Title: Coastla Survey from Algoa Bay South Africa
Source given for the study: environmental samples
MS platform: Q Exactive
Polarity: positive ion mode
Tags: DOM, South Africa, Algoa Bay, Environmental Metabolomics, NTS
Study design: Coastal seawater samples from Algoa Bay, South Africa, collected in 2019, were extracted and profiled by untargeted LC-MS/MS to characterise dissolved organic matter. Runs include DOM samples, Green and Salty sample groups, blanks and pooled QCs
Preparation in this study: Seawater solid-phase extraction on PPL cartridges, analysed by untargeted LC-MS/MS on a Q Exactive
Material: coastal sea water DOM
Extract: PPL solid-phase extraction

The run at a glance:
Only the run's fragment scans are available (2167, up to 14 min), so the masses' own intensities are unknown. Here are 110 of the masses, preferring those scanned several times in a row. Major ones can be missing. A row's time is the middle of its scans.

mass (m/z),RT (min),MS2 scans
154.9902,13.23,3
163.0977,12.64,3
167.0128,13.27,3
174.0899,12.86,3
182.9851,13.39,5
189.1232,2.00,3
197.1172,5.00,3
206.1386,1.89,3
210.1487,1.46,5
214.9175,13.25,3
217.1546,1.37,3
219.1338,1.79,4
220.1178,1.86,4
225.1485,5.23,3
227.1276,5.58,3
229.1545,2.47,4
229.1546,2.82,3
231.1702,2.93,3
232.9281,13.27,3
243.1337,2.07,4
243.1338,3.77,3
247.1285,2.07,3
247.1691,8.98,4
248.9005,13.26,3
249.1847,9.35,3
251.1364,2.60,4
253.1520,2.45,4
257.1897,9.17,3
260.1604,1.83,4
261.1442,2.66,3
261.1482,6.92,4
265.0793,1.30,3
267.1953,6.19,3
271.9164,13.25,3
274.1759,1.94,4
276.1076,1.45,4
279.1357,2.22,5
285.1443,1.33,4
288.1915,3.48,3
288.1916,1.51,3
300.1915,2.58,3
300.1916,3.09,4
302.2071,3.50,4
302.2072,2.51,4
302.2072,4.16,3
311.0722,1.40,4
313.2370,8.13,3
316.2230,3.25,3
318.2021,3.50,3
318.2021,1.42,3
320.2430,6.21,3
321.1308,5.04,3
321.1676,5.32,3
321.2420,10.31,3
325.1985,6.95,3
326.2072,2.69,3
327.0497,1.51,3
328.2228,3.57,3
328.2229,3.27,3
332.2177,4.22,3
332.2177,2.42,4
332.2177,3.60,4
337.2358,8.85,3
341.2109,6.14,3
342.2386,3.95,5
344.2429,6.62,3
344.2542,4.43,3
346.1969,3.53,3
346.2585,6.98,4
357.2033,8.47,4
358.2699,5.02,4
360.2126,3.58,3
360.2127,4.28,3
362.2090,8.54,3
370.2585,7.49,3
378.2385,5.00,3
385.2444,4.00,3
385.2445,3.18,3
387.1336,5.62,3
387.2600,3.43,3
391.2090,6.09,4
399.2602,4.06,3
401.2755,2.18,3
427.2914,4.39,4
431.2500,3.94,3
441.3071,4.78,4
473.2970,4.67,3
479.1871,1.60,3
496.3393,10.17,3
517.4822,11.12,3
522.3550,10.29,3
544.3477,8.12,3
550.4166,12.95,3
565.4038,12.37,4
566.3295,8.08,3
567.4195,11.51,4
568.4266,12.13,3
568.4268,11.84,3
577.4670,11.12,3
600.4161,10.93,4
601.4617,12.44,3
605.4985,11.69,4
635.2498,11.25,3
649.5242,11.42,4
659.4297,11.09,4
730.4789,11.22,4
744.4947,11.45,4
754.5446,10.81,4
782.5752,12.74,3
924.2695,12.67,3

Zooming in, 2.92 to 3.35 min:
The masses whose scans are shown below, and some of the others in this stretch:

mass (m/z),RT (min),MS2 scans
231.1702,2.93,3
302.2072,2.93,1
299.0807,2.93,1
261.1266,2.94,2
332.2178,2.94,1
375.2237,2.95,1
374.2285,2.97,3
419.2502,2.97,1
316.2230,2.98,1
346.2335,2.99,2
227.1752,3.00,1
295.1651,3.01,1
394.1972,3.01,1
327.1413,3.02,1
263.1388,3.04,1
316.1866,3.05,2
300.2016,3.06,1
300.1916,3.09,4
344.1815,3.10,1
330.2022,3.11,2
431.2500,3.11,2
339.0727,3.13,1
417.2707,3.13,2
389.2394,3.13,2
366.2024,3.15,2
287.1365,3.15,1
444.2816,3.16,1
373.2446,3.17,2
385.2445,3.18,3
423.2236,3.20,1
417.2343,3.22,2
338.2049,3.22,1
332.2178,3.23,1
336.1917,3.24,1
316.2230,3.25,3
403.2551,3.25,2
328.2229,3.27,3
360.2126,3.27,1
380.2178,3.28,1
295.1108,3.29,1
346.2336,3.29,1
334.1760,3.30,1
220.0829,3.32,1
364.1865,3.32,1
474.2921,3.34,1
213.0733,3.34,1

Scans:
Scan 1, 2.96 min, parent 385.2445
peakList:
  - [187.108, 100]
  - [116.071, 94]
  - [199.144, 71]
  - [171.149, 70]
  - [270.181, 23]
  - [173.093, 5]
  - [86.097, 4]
Ion C18H33N4O5+, likely [M+H]+ of C18H32N4O5; structure open. (p = 0.98). Likely class: Polypeptides.
Annotated peaks:
- m/z 270.181 C13H24N3O3+
- m/z 199.144 C10H19N2O2+
- m/z 187.108 C8H15N2O3+
- m/z 173.093 C7H13N2O3+
- m/z 171.149 C9H19N2O+
- m/z 116.071 C5H10NO2+
Chance of each structure for C18H32N4O5 [M+H]+:
- 0.22 CC(NC(=O)C(NC(=O)C(N)C(C)C)C(C)C)C(=O)N1CCCC1C(=O)O (in silico)
- 0.78 none of these

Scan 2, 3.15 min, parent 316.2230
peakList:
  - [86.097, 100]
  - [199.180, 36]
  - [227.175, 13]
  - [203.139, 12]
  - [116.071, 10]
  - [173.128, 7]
Ion C15H30N3O4+, likely [M+H]+ of C15H29N3O4; structure open. (p = 1.00). Likely class: Polypeptides.
Annotated peaks:
- m/z 227.175 C12H23N2O2+ (loss of C3H7NO2)
- m/z 203.139 C9H19N2O3+
- m/z 199.180 C11H23N2O+
- m/z 173.128 C8H17N2O2+
- m/z 116.071 C5H10NO2+
- m/z 86.097 C5H12N+
Chance of each structure for C15H29N3O4 [M+H]+:
- 0.09 Ile-Ile-Ala, CCC(C)C(N)C(=O)NC(C(=O)NC(C)C(=O)O)C(C)CC
- 0.06 Leu-Leu-Ala, CC(C)CC(N)C(=O)NC(CC(C)C)C(=O)NC(C)C(=O)O
- 0.06 Ile-Leu-Ala, CCC(C)C(N)C(=O)NC(CC(C)C)C(=O)NC(C)C(=O)O
- 0.05 Leu-Ile-Ala, CCC(C)C(NC(=O)C(N)CC(C)C)C(=O)NC(C)C(=O)O
- 0.74 none of these

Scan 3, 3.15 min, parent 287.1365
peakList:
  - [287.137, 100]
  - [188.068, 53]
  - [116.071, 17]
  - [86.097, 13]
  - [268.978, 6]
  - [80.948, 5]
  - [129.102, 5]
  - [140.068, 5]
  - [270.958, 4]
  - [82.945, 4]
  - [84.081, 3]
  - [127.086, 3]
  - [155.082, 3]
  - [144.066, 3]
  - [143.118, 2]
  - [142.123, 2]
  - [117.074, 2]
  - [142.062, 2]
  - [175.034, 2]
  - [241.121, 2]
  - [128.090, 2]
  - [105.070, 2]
Ion C14H20N2NaO3+, likely [M+Na]+ of C14H20N2O3; structure open. (p = 0.92). Likely class: Carboxylic acids and derivatives.
Annotated peaks:
- m/z 287.137 C14H20N2NaO3+ precursor
- m/z 188.068 C9H11NNaO2+ (loss of C5H9NO)
- m/z 155.082 C7H11N2O2+
- m/z 144.066 C6H10NO3+
- m/z 140.068 C5H11NNaO2+
- m/z 129.102 C6H13N2O+
- m/z 127.086 C6H11N2O+
- m/z 116.071 C5H10NO2+
- m/z 86.097 C5H12N+
- m/z 84.081 C5H10N+
Chance of each structure for C14H20N2O3 [M+Na]+:
- 0.14 Phenylalanylvaline, CC(C)C(NC(=O)C(N)Cc1ccccc1)C(=O)O
- 0.11 Valylphenylalanine, CC(C)C(N)C(=O)NC(Cc1ccccc1)C(=O)O
- 0.09 CC(C)C(NC(=O)CNCc1ccccc1)C(=O)O
- 0.66 none of these

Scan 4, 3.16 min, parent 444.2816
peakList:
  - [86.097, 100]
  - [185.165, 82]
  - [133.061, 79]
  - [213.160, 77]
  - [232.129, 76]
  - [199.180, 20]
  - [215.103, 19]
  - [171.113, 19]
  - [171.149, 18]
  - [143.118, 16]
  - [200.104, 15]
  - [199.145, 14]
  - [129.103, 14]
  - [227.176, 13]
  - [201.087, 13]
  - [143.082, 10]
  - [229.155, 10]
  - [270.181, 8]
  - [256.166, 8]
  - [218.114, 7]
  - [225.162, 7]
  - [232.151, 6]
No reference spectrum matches. Tentative formulas, best first: C20H38N5O6+, score 0.23. By mass alone: 171.149 C9H19N2O+, 171.113 C8H15N2O2+, 143.118 C7H15N2O+, 143.082 C6H11N2O2+, 129.103 C6H13N2O+, 86.097 C5H12N+. Often a marker: 86.097 (leucine or isoleucine immonium); isomers are possible.

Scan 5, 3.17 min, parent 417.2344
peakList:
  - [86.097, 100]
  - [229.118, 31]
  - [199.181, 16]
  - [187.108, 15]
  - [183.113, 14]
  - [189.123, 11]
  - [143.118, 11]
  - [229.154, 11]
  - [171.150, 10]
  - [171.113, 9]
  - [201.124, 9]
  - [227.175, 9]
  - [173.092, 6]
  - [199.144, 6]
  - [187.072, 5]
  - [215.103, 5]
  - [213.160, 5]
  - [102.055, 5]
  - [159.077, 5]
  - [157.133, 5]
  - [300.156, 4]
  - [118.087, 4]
Ion C18H33N4O7+, likely [M+H]+ of C18H32N4O7; structure open. (p = 0.91).
Annotated peaks:
- m/z 300.156 C13H22N3O5+
- m/z 229.154 C11H21N2O3+
- m/z 229.118 C10H17N2O4+
- m/z 227.175 C12H23N2O2+
- m/z 215.103 C9H15N2O4+
- m/z 213.160 C11H21N2O2+
- m/z 201.124 C9H17N2O3+
- m/z 199.181 C11H23N2O+
- m/z 199.144 C10H19N2O2+
- m/z 189.123 C8H17N2O3+
- m/z 187.108 C8H15N2O3+
- m/z 187.072 C7H11N2O4+
- m/z 183.113 C9H15N2O2+
- m/z 173.092 C7H13N2O3+
- m/z 171.150 C9H19N2O+
- m/z 171.113 C8H15N2O2+
- m/z 159.077 C6H11N2O3+
- m/z 157.133 C8H17N2O+
- m/z 143.118 C7H15N2O+
- m/z 118.087 C5H12NO2+
- m/z 102.055 C4H8NO2+
- m/z 86.097 C5H12N+

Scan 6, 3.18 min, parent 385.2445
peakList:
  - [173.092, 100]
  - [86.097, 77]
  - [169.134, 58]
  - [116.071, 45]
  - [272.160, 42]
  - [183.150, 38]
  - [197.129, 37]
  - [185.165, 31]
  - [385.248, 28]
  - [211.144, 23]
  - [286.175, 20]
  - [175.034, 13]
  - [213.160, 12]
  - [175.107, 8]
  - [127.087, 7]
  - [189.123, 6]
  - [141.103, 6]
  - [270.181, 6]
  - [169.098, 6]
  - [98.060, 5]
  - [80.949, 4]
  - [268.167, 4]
Ion C18H33N4O5+, likely [M+H]+ of C18H32N4O5; structure open. (p = 0.98). Likely class: Polypeptides.
Annotated peaks:
- m/z 385.248 C18H33N4O5+ precursor
- m/z 272.160 C12H22N3O4+
- m/z 270.181 C13H24N3O3+
- m/z 213.160 C11H21N2O2+
- m/z 211.144 C11H19N2O2+
- m/z 197.129 C10H17N2O2+
- m/z 189.123 C8H17N2O3+
- m/z 185.165 C10H21N2O+
- m/z 183.150 C10H19N2O+
- m/z 175.107 C7H15N2O3+
- m/z 175.034 C5H7N2O5+
- m/z 173.092 C7H13N2O3+
- m/z 169.134 C9H17N2O+
- m/z 169.098 C8H13N2O2+
- m/z 141.103 C7H13N2O+
- m/z 127.087 C6H11N2O+
- m/z 116.071 C5H10NO2+
- m/z 98.060 C5H8NO+
- m/z 86.097 C5H12N+
Chance of each structure for C18H32N4O5 [M+H]+:
- 0.08 CCC(C)C(N)C(=O)NC(C(=O)NCC(=O)N1CCCC1C(=O)O)C(C)C (in silico)
- 0.06 CC(C)CC(N)C(=O)NC(C(=O)NCC(=O)N1CCCC1C(=O)O)C(C)C (in silico)
- 0.06 CC(C)CC(NC(=O)C(N)C(C)C)C(=O)NCC(=O)N1CCCC1C(=O)O
- 0.80 none of these

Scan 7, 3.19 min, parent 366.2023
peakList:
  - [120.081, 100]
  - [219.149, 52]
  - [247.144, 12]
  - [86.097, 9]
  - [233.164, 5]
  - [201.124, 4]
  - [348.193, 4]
Ion C18H28N3O5+, likely [M+H]+ of C18H27N3O5; structure open. (p = 0.99).
Annotated peaks:
- m/z 247.144 C14H19N2O2+
- m/z 219.149 C13H19N2O+
- m/z 120.081 C8H10N+
- m/z 86.097 C5H12N+

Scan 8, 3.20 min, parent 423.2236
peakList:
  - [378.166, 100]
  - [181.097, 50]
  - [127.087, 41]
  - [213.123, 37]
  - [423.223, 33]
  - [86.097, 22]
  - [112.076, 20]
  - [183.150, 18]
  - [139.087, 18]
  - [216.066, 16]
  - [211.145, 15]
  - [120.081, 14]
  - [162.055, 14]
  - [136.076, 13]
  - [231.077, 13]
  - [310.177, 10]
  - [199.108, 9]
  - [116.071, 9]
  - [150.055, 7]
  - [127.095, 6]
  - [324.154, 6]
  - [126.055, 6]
Ion formula probably C20H31N4O6+. (p = 0.57).
Annotated peaks:
- m/z 423.223 C20H31N4O6+ precursor
- m/z 378.166 C18H24N3O6+ (loss of C2H7N)
- m/z 310.177 C15H24N3O4+
- m/z 231.077 C12H11N2O3+
- m/z 216.066 C12H10NO3+
- m/z 211.145 C11H19N2O2+
- m/z 199.108 C9H15N2O3+
- m/z 183.150 C10H19N2O+
- m/z 181.097 C9H13N2O2+
- m/z 162.055 C9H8NO2+
- m/z 150.055 C8H8NO2+
- m/z 139.087 C7H11N2O+
- m/z 136.076 C8H10NO+
- m/z 127.087 C6H11N2O+
- m/z 126.055 C6H8NO2+
- m/z 120.081 C8H10N+
- m/z 116.071 C5H10NO2+
- m/z 112.076 C6H10NO+
- m/z 86.097 C5H12N+

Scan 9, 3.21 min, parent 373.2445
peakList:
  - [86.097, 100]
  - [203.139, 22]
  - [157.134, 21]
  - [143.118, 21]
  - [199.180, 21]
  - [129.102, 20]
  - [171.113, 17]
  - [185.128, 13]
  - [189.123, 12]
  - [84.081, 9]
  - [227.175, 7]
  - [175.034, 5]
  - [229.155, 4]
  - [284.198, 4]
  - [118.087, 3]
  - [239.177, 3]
Ion C17H33N4O5+, likely [M+H]+ of C17H32N4O5; structure open. (p = 0.93). Likely class: Polypeptides.
Annotated peaks:
- m/z 229.155 C11H21N2O3+
- m/z 227.175 C12H23N2O2+
- m/z 203.139 C9H19N2O3+
- m/z 199.180 C11H23N2O+
- m/z 189.123 C8H17N2O3+
- m/z 185.128 C9H17N2O2+
- m/z 175.034 C5H7N2O5+
- m/z 171.113 C8H15N2O2+
- m/z 157.134 C8H17N2O+
- m/z 143.118 C7H15N2O+
- m/z 129.102 C6H13N2O+
- m/z 86.097 C5H12N+
- m/z 84.081 C5H10N+
Chance of each structure for C17H32N4O5 [M+H]+:
- 0.09 CCC(C)C(NC(=O)C(C)NC(=O)C(N)C(C)C)C(=O)NC(C)C(=O)O
- 0.06 CCC(C)C(NC(=O)C(NC(=O)C(C)N)C(C)C)C(=O)NC(C)C(=O)O
- 0.05 CCC(C)C(NC(=O)CN)C(=O)NC(CC(C)C)C(=O)NC(C)C(=O)O
- 0.80 none of these

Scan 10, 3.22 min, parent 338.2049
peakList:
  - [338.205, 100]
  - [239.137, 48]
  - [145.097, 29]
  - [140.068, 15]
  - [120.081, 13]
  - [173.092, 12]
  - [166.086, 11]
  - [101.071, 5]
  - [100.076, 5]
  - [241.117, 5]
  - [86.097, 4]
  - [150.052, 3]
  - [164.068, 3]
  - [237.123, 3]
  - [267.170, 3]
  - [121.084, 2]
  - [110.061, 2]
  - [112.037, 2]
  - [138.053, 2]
Appears at about the same time as scan 2, and the two masses fit one molecule, C15H29N3O4, as [M+H]+ there and [M+Na]+ here. The ion is then C15H29N3NaO4+.
Annotated peaks:
- m/z 338.205 C15H29N3NaO4+ precursor
- m/z 267.170 C14H23N2O3+
- m/z 241.117 C9H18N2NaO4+ (loss of C6H11N)
- m/z 239.137 C10H20N2NaO3+ (loss of C5H9NO)
- m/z 237.123 C12H17N2O3+
- m/z 173.092 C7H13N2O3+
- m/z 166.086 C9H12NO2+
- m/z 164.068 C7H11NNaO2+
- m/z 150.052 C6H9NNaO2+
- m/z 145.097 C6H13N2O2+
- m/z 140.068 C5H11NNaO2+
- m/z 120.081 C8H10N+
- m/z 101.071 C4H9N2O+
- m/z 100.076 C5H10NO+
- m/z 86.097 C5H12N+

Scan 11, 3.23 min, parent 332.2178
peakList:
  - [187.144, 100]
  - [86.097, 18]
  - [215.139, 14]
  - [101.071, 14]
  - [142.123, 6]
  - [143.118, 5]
Ion C15H30N3O5+, likely [M+H]+ of C15H29N3O5; structure open. (p = 0.99). Likely class: Carboxylic acids and derivatives.
Annotated peaks:
- m/z 215.139 C10H19N2O3+
- m/z 187.144 C9H19N2O2+
- m/z 143.118 C7H15N2O+
- m/z 142.123 C8H16NO+
- m/z 101.071 C4H9N2O+
- m/z 86.097 C5H12N+
Chance of each structure for C15H29N3O5 [M+H]+:
- 0.16 Thr-Leu-Val, CC(C)CC(NC(=O)C(N)C(C)O)C(=O)NC(C(=O)O)C(C)C
- 0.11 Thr-Ile-Val, CCC(C)C(NC(=O)C(N)C(C)O)C(=O)NC(C(=O)O)C(C)C
- 0.73 none of these

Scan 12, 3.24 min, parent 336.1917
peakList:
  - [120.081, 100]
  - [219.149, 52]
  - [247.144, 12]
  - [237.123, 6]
Tentatively Phe-Val-Ala, CC(NC(=O)C(NC(=O)C(N)Cc1ccccc1)C(C)C)C(=O)O or a related isomer (C17H25N3O4, [M+H]+). (p = 0.50).
Annotated peaks:
- m/z 247.144 C14H19N2O2+ (loss of C3H7NO2)
- m/z 237.123 C12H17N2O3+ (loss of C5H9NO)
- m/z 219.149 C13H19N2O+
- m/z 120.081 C8H10N+
Chance of each structure for C17H25N3O4 [M+H]+:
- 0.38 Phe-Val-Ala, CC(NC(=O)C(NC(=O)C(N)Cc1ccccc1)C(C)C)C(=O)O
- 0.62 none of these

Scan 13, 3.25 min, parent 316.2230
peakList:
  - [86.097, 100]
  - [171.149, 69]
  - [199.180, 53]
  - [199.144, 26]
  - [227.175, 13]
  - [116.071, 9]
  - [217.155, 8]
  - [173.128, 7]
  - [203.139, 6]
Ion C15H30N3O4+, likely [M+H]+ of C15H29N3O4; structure open. (p = 0.98).
Annotated peaks:
- m/z 227.175 C12H23N2O2+ (loss of C3H7NO2)
- m/z 217.155 C10H21N2O3+ (loss of C5H9NO)
- m/z 203.139 C9H19N2O3+
- m/z 199.180 C11H23N2O+
- m/z 199.144 C10H19N2O2+
- m/z 173.128 C8H17N2O2+
- m/z 171.149 C9H19N2O+
- m/z 116.071 C5H10NO2+
- m/z 86.097 C5H12N+
Chance of each structure for C15H29N3O4 [M+H]+:
- 0.14 Leu-Leu-Ala, CC(C)CC(N)C(=O)NC(CC(C)C)C(=O)NC(C)C(=O)O
- 0.06 Leu-Ile-Ala, CCC(C)C(NC(=O)C(N)CC(C)C)C(=O)NC(C)C(=O)O
- 0.05 Ile-Leu-Ala, CCC(C)C(N)C(=O)NC(CC(C)C)C(=O)NC(C)C(=O)O
- 0.04 Ile-Ile-Ala, CCC(C)C(N)C(=O)NC(C(=O)NC(C)C(=O)O)C(C)CC
- 0.71 none of these

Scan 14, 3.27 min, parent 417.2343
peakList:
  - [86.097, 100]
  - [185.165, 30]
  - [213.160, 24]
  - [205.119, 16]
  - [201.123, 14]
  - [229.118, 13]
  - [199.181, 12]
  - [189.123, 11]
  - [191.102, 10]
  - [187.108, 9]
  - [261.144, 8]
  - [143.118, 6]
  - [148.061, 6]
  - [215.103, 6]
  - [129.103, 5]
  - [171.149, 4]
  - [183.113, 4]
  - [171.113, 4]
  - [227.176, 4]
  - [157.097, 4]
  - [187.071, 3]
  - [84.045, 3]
Ion C18H33N4O7+, likely [M+H]+ of C18H32N4O7; structure open. (p = 0.92). Likely class: Polypeptides.
Annotated peaks:
- m/z 261.144 C11H21N2O5+
- m/z 229.118 C10H17N2O4+
- m/z 215.103 C9H15N2O4+
- m/z 213.160 C11H21N2O2+
- m/z 205.119 C8H17N2O4+
- m/z 201.123 C9H17N2O3+
- m/z 199.181 C11H23N2O+
- m/z 191.102 C7H15N2O4+
- m/z 189.123 C8H17N2O3+
- m/z 187.108 C8H15N2O3+
- m/z 185.165 C10H21N2O+
- m/z 183.113 C9H15N2O2+
- m/z 171.149 C9H19N2O+
- m/z 148.061 C5H10NO4+
- m/z 143.118 C7H15N2O+
- m/z 129.103 C6H13N2O+
- m/z 86.097 C5H12N+

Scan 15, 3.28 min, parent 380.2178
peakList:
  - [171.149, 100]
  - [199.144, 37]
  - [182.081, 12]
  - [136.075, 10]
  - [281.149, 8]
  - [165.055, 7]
Tentatively Val-Val-Tyr, CC(C)C(N)C(=O)NC(C(=O)NC(Cc1ccc(O)cc1)C(=O)O)C(C)C or a related isomer (C19H29N3O5, [M+H]+). (p = 0.68). Likely class: Polypeptides.
Annotated peaks:
- m/z 281.149 C14H21N2O4+ (loss of C5H9NO)
- m/z 199.144 C10H19N2O2+
- m/z 182.081 C9H12NO3+
- m/z 171.149 C9H19N2O+
- m/z 165.055 C9H9O3+
- m/z 136.075 C8H10NO+

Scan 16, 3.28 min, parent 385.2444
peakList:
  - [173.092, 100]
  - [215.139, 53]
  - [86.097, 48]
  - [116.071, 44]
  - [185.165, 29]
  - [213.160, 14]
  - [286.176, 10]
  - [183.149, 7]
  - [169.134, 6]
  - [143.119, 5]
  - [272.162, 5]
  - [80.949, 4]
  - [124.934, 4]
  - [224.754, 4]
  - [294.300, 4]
Ion C18H33N4O5+, likely [M+H]+ of C18H32N4O5; structure open. (p = 0.95). Likely class: Polypeptides.
Annotated peaks:
- m/z 286.176 C13H24N3O4+ (loss of C5H9NO)
- m/z 215.139 C10H19N2O3+
- m/z 213.160 C11H21N2O2+
- m/z 185.165 C10H21N2O+
- m/z 183.149 C10H19N2O+
- m/z 173.092 C7H13N2O3+
- m/z 169.134 C9H17N2O+
- m/z 143.119 C7H15N2O+
- m/z 116.071 C5H10NO2+
- m/z 86.097 C5H12N+

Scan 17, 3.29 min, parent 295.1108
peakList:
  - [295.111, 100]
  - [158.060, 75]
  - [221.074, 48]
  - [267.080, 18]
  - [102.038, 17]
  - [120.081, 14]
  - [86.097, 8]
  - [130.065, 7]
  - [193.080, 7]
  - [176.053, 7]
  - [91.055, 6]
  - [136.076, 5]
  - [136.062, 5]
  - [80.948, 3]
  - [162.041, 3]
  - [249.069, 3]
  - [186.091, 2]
Ion formula probably C14H19N2O3S+. (p = 0.53).
Annotated peaks:
- m/z 295.111 C14H19N2O3S+ precursor
- m/z 267.080 C12H15N2O3S+ (loss of C2H4)
- m/z 221.074 C11H13N2OS+ (loss of C3H6O2)
- m/z 193.080 C10H13N2S+
- m/z 176.053 C10H10NS+
- m/z 158.060 C10H8NO+
- m/z 136.076 C8H10NO+
- m/z 130.065 C9H8N+
- m/z 120.081 C8H10N+
- m/z 102.038 C4H8NS+
- m/z 91.055 C7H7+
- m/z 86.097 C5H12N+

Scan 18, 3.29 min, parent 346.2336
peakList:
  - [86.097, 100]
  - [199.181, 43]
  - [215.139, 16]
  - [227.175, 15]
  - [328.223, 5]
Ion C16H32N3O5+, likely [M+H]+ of C16H31N3O5; structure open. (p = 1.00). Likely class: Polypeptides.
Annotated peaks:
- m/z 328.223 C16H30N3O4+ (loss of H2O)
- m/z 227.175 C12H23N2O2+
- m/z 215.139 C10H19N2O3+
- m/z 199.181 C11H23N2O+
- m/z 86.097 C5H12N+

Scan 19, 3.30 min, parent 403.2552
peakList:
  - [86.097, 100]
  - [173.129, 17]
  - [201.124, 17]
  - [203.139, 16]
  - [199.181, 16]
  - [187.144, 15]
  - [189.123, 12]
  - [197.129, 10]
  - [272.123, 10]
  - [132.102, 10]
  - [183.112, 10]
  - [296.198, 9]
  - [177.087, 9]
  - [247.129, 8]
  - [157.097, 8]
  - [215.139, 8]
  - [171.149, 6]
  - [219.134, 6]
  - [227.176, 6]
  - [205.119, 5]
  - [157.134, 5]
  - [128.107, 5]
Ion C18H35N4O6+, likely [M+H]+ of C18H34N4O6; structure open. (p = 0.98). Likely class: Polypeptides.
Annotated peaks:
- m/z 296.198 C15H26N3O3+
- m/z 247.129 C10H19N2O5+
- m/z 227.176 C12H23N2O2+
- m/z 219.134 C9H19N2O4+
- m/z 215.139 C10H19N2O3+
- m/z 205.119 C8H17N2O4+
- m/z 203.139 C9H19N2O3+
- m/z 201.124 C9H17N2O3+
- m/z 199.181 C11H23N2O+
- m/z 197.129 C10H17N2O2+
- m/z 189.123 C8H17N2O3+
- m/z 187.144 C9H19N2O2+
- m/z 183.112 C9H15N2O2+
- m/z 177.087 C6H13N2O4+
- m/z 173.129 C8H17N2O2+
- m/z 171.149 C9H19N2O+
- m/z 157.134 C8H17N2O+
- m/z 157.097 C7H13N2O2+
- m/z 132.102 C6H14NO2+
- m/z 128.107 C7H14NO+
- m/z 86.097 C5H12N+

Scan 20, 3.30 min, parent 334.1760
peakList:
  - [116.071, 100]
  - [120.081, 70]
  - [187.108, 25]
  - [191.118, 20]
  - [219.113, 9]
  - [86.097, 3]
Tentatively Phe-Ala-Pro, CC(NC(=O)C(N)Cc1ccccc1)C(=O)N1CCCC1C(=O)O or a related isomer (C17H23N3O4, [M+H]+). (p = 0.68).
Annotated peaks:
- m/z 219.113 C12H15N2O2+
- m/z 191.118 C11H15N2O+
- m/z 187.108 C8H15N2O3+
- m/z 120.081 C8H10N+
- m/z 116.071 C5H10NO2+

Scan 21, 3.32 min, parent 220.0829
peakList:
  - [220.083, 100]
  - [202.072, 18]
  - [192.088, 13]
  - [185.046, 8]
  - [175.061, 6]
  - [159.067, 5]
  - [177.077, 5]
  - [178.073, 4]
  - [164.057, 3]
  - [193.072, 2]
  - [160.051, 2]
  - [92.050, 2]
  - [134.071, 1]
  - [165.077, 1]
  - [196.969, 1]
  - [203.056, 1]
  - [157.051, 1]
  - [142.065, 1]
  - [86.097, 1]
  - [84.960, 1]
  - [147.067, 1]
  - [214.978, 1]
Level 2: C9H9N5O2 | [M+H]+ | O=C(CC)c1cnc2[nH]c(N)nc(=O)c2n1.
Annotated peaks:
- m/z 220.083 C9H10N5O2+ precursor
- m/z 203.056 C9H7N4O2+ (loss of NH3)
- m/z 202.072 C9H8N5O+ (loss of H2O)
- m/z 193.072 C8H9N4O2+ (loss of HCN)
- m/z 192.088 C8H10N5O+ (loss of CO)
- m/z 185.046 C9H5N4O+ (loss of H2O + NH3)
- m/z 178.073 C7H8N5O+ (loss of C2H2O)
- m/z 177.077 C8H9N4O+ (loss of HNCO)
- m/z 175.061 C8H7N4O+ (loss of CH3NO)
- m/z 165.077 C7H9N4O+ (loss of C2HNO)
- m/z 164.057 C6H6N5O+ (*c1cnc2[nH]c(N)nc(=O)c2n1)
- m/z 160.051 C8H6N3O+ (loss of CH4N2O)
- m/z 159.067 C8H7N4+ (loss of CH3NO2)
- m/z 157.051 C8H5N4+ (loss of CH5NO2)
- m/z 147.067 C7H7N4+ (loss of C2H3NO2)
- m/z 134.071 C7H8N3+ (loss of C2H2N2O2)

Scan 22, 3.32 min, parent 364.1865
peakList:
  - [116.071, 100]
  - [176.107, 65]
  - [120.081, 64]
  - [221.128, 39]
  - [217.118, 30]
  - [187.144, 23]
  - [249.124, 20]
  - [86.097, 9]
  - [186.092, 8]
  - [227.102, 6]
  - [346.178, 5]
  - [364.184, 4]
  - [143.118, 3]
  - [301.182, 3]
Likely Phe-Thr-Pro, CC(O)C(NC(=O)C(N)Cc1ccccc1)C(=O)N1CCCC1C(=O)O or a close isomer (C18H25N3O5, [M+H]+). (p = 0.74). Likely class: Carboxylic acids and derivatives.
Annotated peaks:
- m/z 364.184 C18H26N3O5+ precursor
- m/z 249.124 C13H17N2O3+
- m/z 227.102 C10H15N2O4+
- m/z 221.128 C12H17N2O2+
- m/z 217.118 C9H17N2O4+
- m/z 187.144 C9H19N2O2+
- m/z 186.092 C12H12NO+
- m/z 176.107 C11H14NO+
- m/z 120.081 C8H10N+
- m/z 116.071 C5H10NO2+
- m/z 86.097 C5H12N+

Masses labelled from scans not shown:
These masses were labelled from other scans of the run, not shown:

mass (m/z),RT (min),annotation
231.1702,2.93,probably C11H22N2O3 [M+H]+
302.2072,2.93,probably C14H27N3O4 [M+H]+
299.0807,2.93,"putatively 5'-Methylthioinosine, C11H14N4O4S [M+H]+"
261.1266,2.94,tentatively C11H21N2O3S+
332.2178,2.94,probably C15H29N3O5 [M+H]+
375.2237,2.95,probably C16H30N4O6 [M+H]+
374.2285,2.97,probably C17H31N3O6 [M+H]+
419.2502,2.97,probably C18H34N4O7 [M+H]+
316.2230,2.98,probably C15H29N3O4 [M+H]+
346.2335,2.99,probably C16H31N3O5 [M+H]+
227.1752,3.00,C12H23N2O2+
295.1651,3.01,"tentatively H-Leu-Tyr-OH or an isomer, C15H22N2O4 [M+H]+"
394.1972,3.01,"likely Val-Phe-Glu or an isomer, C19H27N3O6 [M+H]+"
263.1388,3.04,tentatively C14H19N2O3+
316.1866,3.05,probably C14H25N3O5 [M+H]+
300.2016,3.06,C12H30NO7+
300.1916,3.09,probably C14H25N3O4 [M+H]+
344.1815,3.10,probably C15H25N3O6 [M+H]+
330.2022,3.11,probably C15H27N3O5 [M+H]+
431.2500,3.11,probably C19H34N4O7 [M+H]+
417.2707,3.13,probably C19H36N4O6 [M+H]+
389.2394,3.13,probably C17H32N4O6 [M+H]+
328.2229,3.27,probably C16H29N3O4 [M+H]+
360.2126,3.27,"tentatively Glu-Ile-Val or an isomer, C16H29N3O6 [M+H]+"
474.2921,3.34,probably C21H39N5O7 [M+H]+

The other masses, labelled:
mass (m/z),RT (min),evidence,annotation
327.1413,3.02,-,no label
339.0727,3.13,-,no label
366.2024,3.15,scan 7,probably C18H27N3O5 [M+H]+
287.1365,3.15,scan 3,probably C14H20N2O3 [M+Na]+
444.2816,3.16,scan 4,no label
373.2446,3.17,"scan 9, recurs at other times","probably C17H32N4O5 [M+H]+ (perhaps background, or a peak's tail)"
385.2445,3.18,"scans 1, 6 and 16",probably C18H32N4O5 [M+H]+
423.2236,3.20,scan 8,tentatively C20H31N4O6+
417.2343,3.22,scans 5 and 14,probably C18H32N4O7 [M+H]+
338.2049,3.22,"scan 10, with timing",probably [M+Na]+ of the molecule that gives 316.2230 (C15H29N3O4)
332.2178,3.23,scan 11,probably C15H29N3O5 [M+H]+
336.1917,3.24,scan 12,"tentatively Phe-Val-Ala or an isomer, C17H25N3O4 [M+H]+"
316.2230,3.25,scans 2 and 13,probably C15H29N3O4 [M+H]+
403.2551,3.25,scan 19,probably C18H34N4O6 [M+H]+
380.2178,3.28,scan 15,"tentatively Val-Val-Tyr or an isomer, C19H29N3O5 [M+H]+"
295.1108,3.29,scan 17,tentatively C14H19N2O3S+
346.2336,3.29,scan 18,probably C16H31N3O5 [M+H]+
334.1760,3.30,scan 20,"tentatively Phe-Ala-Pro or an isomer, C17H23N3O4 [M+H]+"
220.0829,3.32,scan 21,"putatively CCC(=O)c1cnc2[nH]c(N)nc(=O)c2n1, C9H9N5O2 [M+H]+"
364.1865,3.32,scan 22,"likely Phe-Thr-Pro or an isomer, C18H25N3O5 [M+H]+"
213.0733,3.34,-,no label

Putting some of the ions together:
- At 3.25 min, 2 masses probably come from one molecule, C15H29N3O4: 316.2230 [M+H]+ and 338.2049 [M+Na]+.